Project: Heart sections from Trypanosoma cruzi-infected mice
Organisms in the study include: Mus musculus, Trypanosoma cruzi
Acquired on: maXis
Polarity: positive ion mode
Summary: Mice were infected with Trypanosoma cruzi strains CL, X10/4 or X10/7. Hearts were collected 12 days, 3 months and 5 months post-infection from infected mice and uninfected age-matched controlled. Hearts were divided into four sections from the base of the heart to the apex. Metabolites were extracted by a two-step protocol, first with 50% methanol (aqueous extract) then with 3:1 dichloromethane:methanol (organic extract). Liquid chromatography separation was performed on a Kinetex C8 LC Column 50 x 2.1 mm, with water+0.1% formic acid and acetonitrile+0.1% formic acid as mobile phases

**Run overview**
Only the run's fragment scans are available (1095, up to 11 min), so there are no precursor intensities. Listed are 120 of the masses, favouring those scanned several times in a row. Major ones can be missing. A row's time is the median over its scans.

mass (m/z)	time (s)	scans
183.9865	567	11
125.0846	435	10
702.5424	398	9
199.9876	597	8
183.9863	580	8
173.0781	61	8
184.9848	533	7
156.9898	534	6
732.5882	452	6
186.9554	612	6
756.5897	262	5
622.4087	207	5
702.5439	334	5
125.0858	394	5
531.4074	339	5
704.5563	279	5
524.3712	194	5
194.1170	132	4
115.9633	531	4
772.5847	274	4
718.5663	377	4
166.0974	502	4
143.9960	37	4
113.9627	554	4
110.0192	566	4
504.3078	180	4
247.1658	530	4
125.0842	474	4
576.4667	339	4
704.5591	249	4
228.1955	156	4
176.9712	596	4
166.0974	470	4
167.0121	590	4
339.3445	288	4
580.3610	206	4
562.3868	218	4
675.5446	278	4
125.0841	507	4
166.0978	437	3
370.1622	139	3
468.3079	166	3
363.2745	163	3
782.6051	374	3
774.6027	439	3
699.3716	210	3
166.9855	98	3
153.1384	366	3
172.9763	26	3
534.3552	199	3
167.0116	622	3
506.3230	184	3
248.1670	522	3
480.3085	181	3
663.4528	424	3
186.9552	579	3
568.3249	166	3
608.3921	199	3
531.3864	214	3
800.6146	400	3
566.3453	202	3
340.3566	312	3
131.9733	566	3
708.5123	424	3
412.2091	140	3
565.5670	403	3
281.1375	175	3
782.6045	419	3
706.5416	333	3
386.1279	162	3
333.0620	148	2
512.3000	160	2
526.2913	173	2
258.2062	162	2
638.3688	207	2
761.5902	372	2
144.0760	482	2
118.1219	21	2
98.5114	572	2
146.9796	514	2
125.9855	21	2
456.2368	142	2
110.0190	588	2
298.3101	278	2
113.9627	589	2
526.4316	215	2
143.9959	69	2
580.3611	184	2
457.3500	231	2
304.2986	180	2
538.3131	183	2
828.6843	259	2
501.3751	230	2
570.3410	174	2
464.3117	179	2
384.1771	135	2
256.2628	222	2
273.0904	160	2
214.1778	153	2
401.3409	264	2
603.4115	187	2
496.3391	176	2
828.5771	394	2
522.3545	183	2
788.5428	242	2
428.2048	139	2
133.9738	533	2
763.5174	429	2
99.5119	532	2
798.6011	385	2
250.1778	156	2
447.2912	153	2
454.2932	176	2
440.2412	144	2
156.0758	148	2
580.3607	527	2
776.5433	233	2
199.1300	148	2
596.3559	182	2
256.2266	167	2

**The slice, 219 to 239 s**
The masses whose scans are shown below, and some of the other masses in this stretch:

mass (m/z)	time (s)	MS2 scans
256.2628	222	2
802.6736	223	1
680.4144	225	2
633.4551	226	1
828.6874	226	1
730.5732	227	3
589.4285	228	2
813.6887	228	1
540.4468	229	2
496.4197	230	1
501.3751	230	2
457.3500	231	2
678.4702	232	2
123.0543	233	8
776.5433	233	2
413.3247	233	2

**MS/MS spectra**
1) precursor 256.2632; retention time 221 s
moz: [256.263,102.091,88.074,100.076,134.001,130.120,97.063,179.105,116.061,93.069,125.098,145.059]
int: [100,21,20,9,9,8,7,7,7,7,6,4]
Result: Ion C16H34NO+, likely [M+H]+ of C16H33NO; structure open.
Possible structures for C16H33NO [M+H]+ (probability): Palmitamide, CCCCCCCCCCCCCCCC(N)=O, p=35%; something else, p=65%
Peak assignments: 88.074 C4H10NO+; 93.069 C7H9+; 97.063 C6H9O+; 100.076 C5H10NO+; 102.091 C5H12NO+; 256.263 precursor

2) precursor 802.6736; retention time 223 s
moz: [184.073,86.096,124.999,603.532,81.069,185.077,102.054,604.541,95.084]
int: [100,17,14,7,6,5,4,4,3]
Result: [M+H]+ of PC O-38:1, C46H92NO7P (rule-based lipid annotation).
Peak assignments: 81.069 C6H9+; 86.096 C5H12N+; 102.054 C4H8NO2+

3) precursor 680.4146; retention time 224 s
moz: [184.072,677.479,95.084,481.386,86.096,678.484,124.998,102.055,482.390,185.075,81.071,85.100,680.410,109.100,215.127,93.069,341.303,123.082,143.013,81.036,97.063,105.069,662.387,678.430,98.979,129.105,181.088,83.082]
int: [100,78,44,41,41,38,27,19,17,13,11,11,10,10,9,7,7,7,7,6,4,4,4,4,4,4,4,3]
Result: Best ion formula, uncertain: C33H63NO11P+. This ion alone may not settle the call.
Peak assignments: 81.071 C6H9+; 85.100 C6H13+; 86.096 C5H12N+; 93.069 C7H9+; 95.084 C7H11+; 97.063 C6H9O+; 102.055 C4H8NO2+; 109.100 C8H13+; 215.127 C11H19O4+; 341.303 C21H41O3+; 481.386 C29H53O5+; 680.410 precursor

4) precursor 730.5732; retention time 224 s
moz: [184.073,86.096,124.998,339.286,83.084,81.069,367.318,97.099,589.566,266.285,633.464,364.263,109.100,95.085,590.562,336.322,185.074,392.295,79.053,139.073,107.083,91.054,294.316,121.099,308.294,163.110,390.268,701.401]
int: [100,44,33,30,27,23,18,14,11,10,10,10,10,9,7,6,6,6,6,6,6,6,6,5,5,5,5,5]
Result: Best ion formula, uncertain: C41H81NO7P+. Likely class: Glycerophospholipids.
Peak assignments: 79.053 C6H7+; 81.069 C6H9+; 83.084 C6H11+; 86.096 C5H12N+; 91.054 C7H7+; 95.085 C7H11+; 97.099 C7H13+; 107.083 C8H11+; 109.100 C8H13+; 121.099 C9H13+; 163.110 C11H15O+; 266.285 C18H36N+; 294.316 C20H40N+; 308.294 C20H38NO+; 336.322 C22H42NO+; 339.286 C21H39O3+; 364.263 C25H34NO+; 367.318 C23H43O3+; 589.566 C36H78O3P+; 590.562 C35H77NO3P+

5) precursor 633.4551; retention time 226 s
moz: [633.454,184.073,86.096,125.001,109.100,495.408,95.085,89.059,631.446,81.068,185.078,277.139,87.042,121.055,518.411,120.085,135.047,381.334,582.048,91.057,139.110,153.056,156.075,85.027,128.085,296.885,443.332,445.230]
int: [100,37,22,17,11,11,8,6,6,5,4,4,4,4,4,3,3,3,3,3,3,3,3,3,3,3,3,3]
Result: Tentatively the lipid LPC 25:3 or its isomer PC O-25:3 (C33H62NO7P, [M+NH4]+). A better scan would help confirm this.
Peak assignments: 81.068 C6H9+; 85.027 C4H5O2+; 86.096 C5H12N+; 95.085 C7H11+; 109.100 C8H13+; 139.110 C9H15O+; 633.454 precursor

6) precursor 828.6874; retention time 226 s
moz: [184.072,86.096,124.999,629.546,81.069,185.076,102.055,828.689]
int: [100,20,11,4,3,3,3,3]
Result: [M+H]+ of PC O-40:2, C48H94NO7P (rule-based lipid annotation).
Peak assignments: 86.096 C5H12N+; 828.689 precursor

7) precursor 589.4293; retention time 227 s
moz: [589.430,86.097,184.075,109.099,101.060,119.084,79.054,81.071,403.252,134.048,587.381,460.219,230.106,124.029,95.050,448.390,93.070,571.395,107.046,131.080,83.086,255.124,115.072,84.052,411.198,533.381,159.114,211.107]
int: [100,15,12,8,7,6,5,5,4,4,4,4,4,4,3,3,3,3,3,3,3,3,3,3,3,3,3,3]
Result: Low-mass fragments fit 95.050 C6H7O+, 93.070 C7H9+, 86.097 C5H12N+, 83.086 C6H11+, 81.071 C6H9+, 79.054 C6H7+.

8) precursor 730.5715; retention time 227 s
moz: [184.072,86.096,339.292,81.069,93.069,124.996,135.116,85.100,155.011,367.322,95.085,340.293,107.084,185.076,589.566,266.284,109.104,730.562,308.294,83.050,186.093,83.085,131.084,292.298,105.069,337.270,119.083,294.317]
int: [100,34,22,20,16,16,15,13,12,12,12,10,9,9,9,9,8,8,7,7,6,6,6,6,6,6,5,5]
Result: Best ion formula, uncertain: C41H81NO7P+. Likely class: Glycerophospholipids.
Peak assignments: 81.069 C6H9+; 83.050 C5H7O+; 83.085 C6H11+; 85.100 C6H13+; 86.096 C5H12N+; 93.069 C7H9+; 95.085 C7H11+; 105.069 C8H9+; 107.084 C8H11+; 131.084 C10H11+; 135.116 C10H15+; 266.284 C18H36N+; 292.298 C20H38N+; 308.294 C20H38NO+; 337.270 C21H37O3+; 589.566 C36H78O3P+; 730.562 precursor

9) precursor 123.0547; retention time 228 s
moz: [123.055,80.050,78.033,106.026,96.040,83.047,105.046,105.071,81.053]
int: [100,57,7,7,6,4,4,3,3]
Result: Composition C6H7N2O+; not identified further. Likely class: Pyridines and derivatives.
Peak assignments: 78.033 C5H4N+; 80.050 C5H6N+; 83.047 C5H7O+; 105.046 C6H5N2+; 123.055 precursor

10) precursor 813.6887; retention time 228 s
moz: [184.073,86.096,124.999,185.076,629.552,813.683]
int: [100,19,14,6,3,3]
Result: Level 3: SM 42:2;O2 | C47H93N2O6P | [M+H]+.
Peak assignments: 86.096 C5H12N+; 813.683 precursor

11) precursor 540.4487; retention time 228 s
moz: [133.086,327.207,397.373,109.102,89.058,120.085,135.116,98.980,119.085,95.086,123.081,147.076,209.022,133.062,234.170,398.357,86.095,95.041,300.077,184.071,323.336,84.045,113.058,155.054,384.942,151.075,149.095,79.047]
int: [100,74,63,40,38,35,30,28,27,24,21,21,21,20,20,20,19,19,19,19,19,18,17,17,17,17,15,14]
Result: Low-mass fragments fit 123.081 C8H11O+, 119.085 C9H11+, 109.102 C8H13+, 95.086 C7H11+, 89.058 C4H9O2+, 86.095 C5H12N+, 84.045 C4H6NO+.

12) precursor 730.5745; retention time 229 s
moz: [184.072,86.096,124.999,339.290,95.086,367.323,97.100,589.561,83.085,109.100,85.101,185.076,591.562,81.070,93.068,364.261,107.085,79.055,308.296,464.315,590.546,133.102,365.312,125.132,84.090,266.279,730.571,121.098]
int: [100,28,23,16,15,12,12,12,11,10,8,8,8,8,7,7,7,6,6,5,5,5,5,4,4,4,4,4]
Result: Best ion formula, uncertain: C41H81NO7P+. Likely class: Glycerophospholipids.
Peak assignments: 79.055 C6H7+; 81.070 C6H9+; 83.085 C6H11+; 85.101 C6H13+; 86.096 C5H12N+; 93.068 C7H9+; 95.086 C7H11+; 97.100 C7H13+; 107.085 C8H11+; 109.100 C8H13+; 125.132 C9H17+; 133.102 C10H13+; 365.312 C20H46O3P+; 464.315 C23H47NO6P+; 589.561 C36H78O3P+; 590.546 C38H72NO3+

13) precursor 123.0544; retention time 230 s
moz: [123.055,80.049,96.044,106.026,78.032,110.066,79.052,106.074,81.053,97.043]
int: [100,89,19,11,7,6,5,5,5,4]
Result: Tentatively Nicotinamide, NC(=O)c1cccnc1 (C6H6N2O, [M+H]+). Likely class: Pyridines and derivatives.
Possible structures for C6H6N2O [M+H]+ (probability): Nicotinamide, NC(=O)c1cccnc1, p=63%; something else, p=37%
Peak assignments: 78.032 C5H4N+; 80.049 C5H6N+; 96.044 C5H6NO+; 123.055 precursor

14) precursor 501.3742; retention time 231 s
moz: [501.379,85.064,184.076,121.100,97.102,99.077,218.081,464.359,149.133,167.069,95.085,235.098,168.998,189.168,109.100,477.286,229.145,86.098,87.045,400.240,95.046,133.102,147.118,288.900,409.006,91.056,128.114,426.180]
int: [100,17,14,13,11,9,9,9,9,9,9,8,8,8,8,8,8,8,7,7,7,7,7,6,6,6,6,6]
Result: Low-mass fragments fit 149.133 C11H17+, 87.045 C4H7O2+.

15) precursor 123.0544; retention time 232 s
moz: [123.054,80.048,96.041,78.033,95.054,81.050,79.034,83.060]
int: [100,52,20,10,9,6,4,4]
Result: [M+H]+ of C6H6N2O, probably Nicotinamide, NC(=O)c1cccnc1. Likely class: Pyridines and derivatives.
Possible structures for C6H6N2O [M+H]+ (probability): Nicotinamide, NC(=O)c1cccnc1, p=88%; something else, p=12%
Peak assignments: 78.033 C5H4N+; 80.048 C5H6N+; 123.054 precursor

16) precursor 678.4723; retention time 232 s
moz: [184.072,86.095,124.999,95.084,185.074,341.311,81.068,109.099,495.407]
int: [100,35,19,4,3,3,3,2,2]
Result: Composition C35H69NO9P+; not identified further. Likely class: Glycerophospholipids.
Peak assignments: 86.095 C5H12N+; 95.084 C7H11+

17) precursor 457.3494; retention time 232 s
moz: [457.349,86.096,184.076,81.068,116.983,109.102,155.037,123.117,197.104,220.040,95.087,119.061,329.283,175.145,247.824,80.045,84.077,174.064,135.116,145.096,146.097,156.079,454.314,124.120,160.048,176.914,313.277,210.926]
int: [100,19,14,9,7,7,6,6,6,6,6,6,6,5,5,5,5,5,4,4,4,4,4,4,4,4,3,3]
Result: Low-mass fragments fit 135.116 C10H15+, 123.117 C9H15+, 109.102 C8H13+, 86.096 C5H12N+.

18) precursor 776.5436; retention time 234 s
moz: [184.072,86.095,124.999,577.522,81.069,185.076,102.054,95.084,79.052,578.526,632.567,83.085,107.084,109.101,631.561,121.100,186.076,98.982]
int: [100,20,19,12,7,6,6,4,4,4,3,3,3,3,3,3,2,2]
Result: Best ion formula, uncertain: C41H79NO10P+. Likely class: Glycerophospholipids. A better scan would help confirm this.
Peak assignments: 81.069 C6H9+; 86.095 C5H12N+; 95.084 C7H11+; 102.054 C4H8NO2+

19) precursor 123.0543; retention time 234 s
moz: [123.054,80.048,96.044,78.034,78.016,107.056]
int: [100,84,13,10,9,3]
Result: [M+H]+ of C6H6N2O, probably Nicotinamide, NC(=O)c1cccnc1. Likely class: Pyridines and derivatives.
Possible structures for C6H6N2O [M+H]+ (probability): Nicotinamide, NC(=O)c1cccnc1, p=88%; something else, p=12%
Peak assignments: 78.034 C5H4N+; 80.048 C5H6N+; 96.044 C5H6NO+; 123.054 precursor

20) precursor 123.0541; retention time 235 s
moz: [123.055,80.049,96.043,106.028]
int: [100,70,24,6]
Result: [M+H]+ of C6H6N2O, probably Nicotinamide, NC(=O)c1cccnc1. Likely class: Pyridines and derivatives.
Possible structures for C6H6N2O [M+H]+ (probability): Nicotinamide, NC(=O)c1cccnc1, p=88%; something else, p=12%
Peak assignments: 80.049 C5H6N+; 96.043 C5H6NO+; 106.028 C6H4NO+; 123.055 precursor

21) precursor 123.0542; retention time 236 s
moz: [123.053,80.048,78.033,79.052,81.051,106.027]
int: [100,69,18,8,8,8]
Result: Ranked ion formulas (unconfirmed): C6H7N2O+ 0.81. If right, neutral C6H6N2O, [M+H]+. Assuming C6H7N2O+: assigned ions: 106.027 C6H4NO+, 80.048 C5H6N+, 78.033 C5H4N+. Losses from the precursor: NH3 to 106.027, HNCO to 80.048.

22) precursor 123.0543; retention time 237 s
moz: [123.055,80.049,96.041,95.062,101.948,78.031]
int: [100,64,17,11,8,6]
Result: Ion C6H7N2O+, likely [M+H]+ of C6H6N2O; structure open.
Peak assignments: 80.049 C5H6N+; 123.055 precursor

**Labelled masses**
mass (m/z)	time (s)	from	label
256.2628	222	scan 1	probably C16H33NO [M+H]+
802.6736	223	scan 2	PC O-38:1, C46H92NO7P [M+H]+
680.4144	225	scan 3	tentatively C33H63NO11P+
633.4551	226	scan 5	tentatively LPC 25:3 or its isomer PC O-25:3, C33H62NO7P [M+NH4]+
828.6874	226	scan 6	PC O-40:2, C48H94NO7P [M+H]+
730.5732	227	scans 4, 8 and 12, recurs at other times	tentatively C41H81NO7P+ (perhaps background, or a peak's tail)
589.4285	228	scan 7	unknown
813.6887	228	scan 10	SM 42:2;O2, C47H93N2O6P [M+H]+
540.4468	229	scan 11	unknown
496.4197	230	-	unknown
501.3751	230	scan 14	unknown
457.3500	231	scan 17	unknown
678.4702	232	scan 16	C35H69NO9P+
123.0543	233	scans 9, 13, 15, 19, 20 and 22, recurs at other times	likely Nicotinamide, C6H6N2O [M+H]+ (perhaps background, or a peak's tail)
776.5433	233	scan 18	tentatively C41H79NO10P+
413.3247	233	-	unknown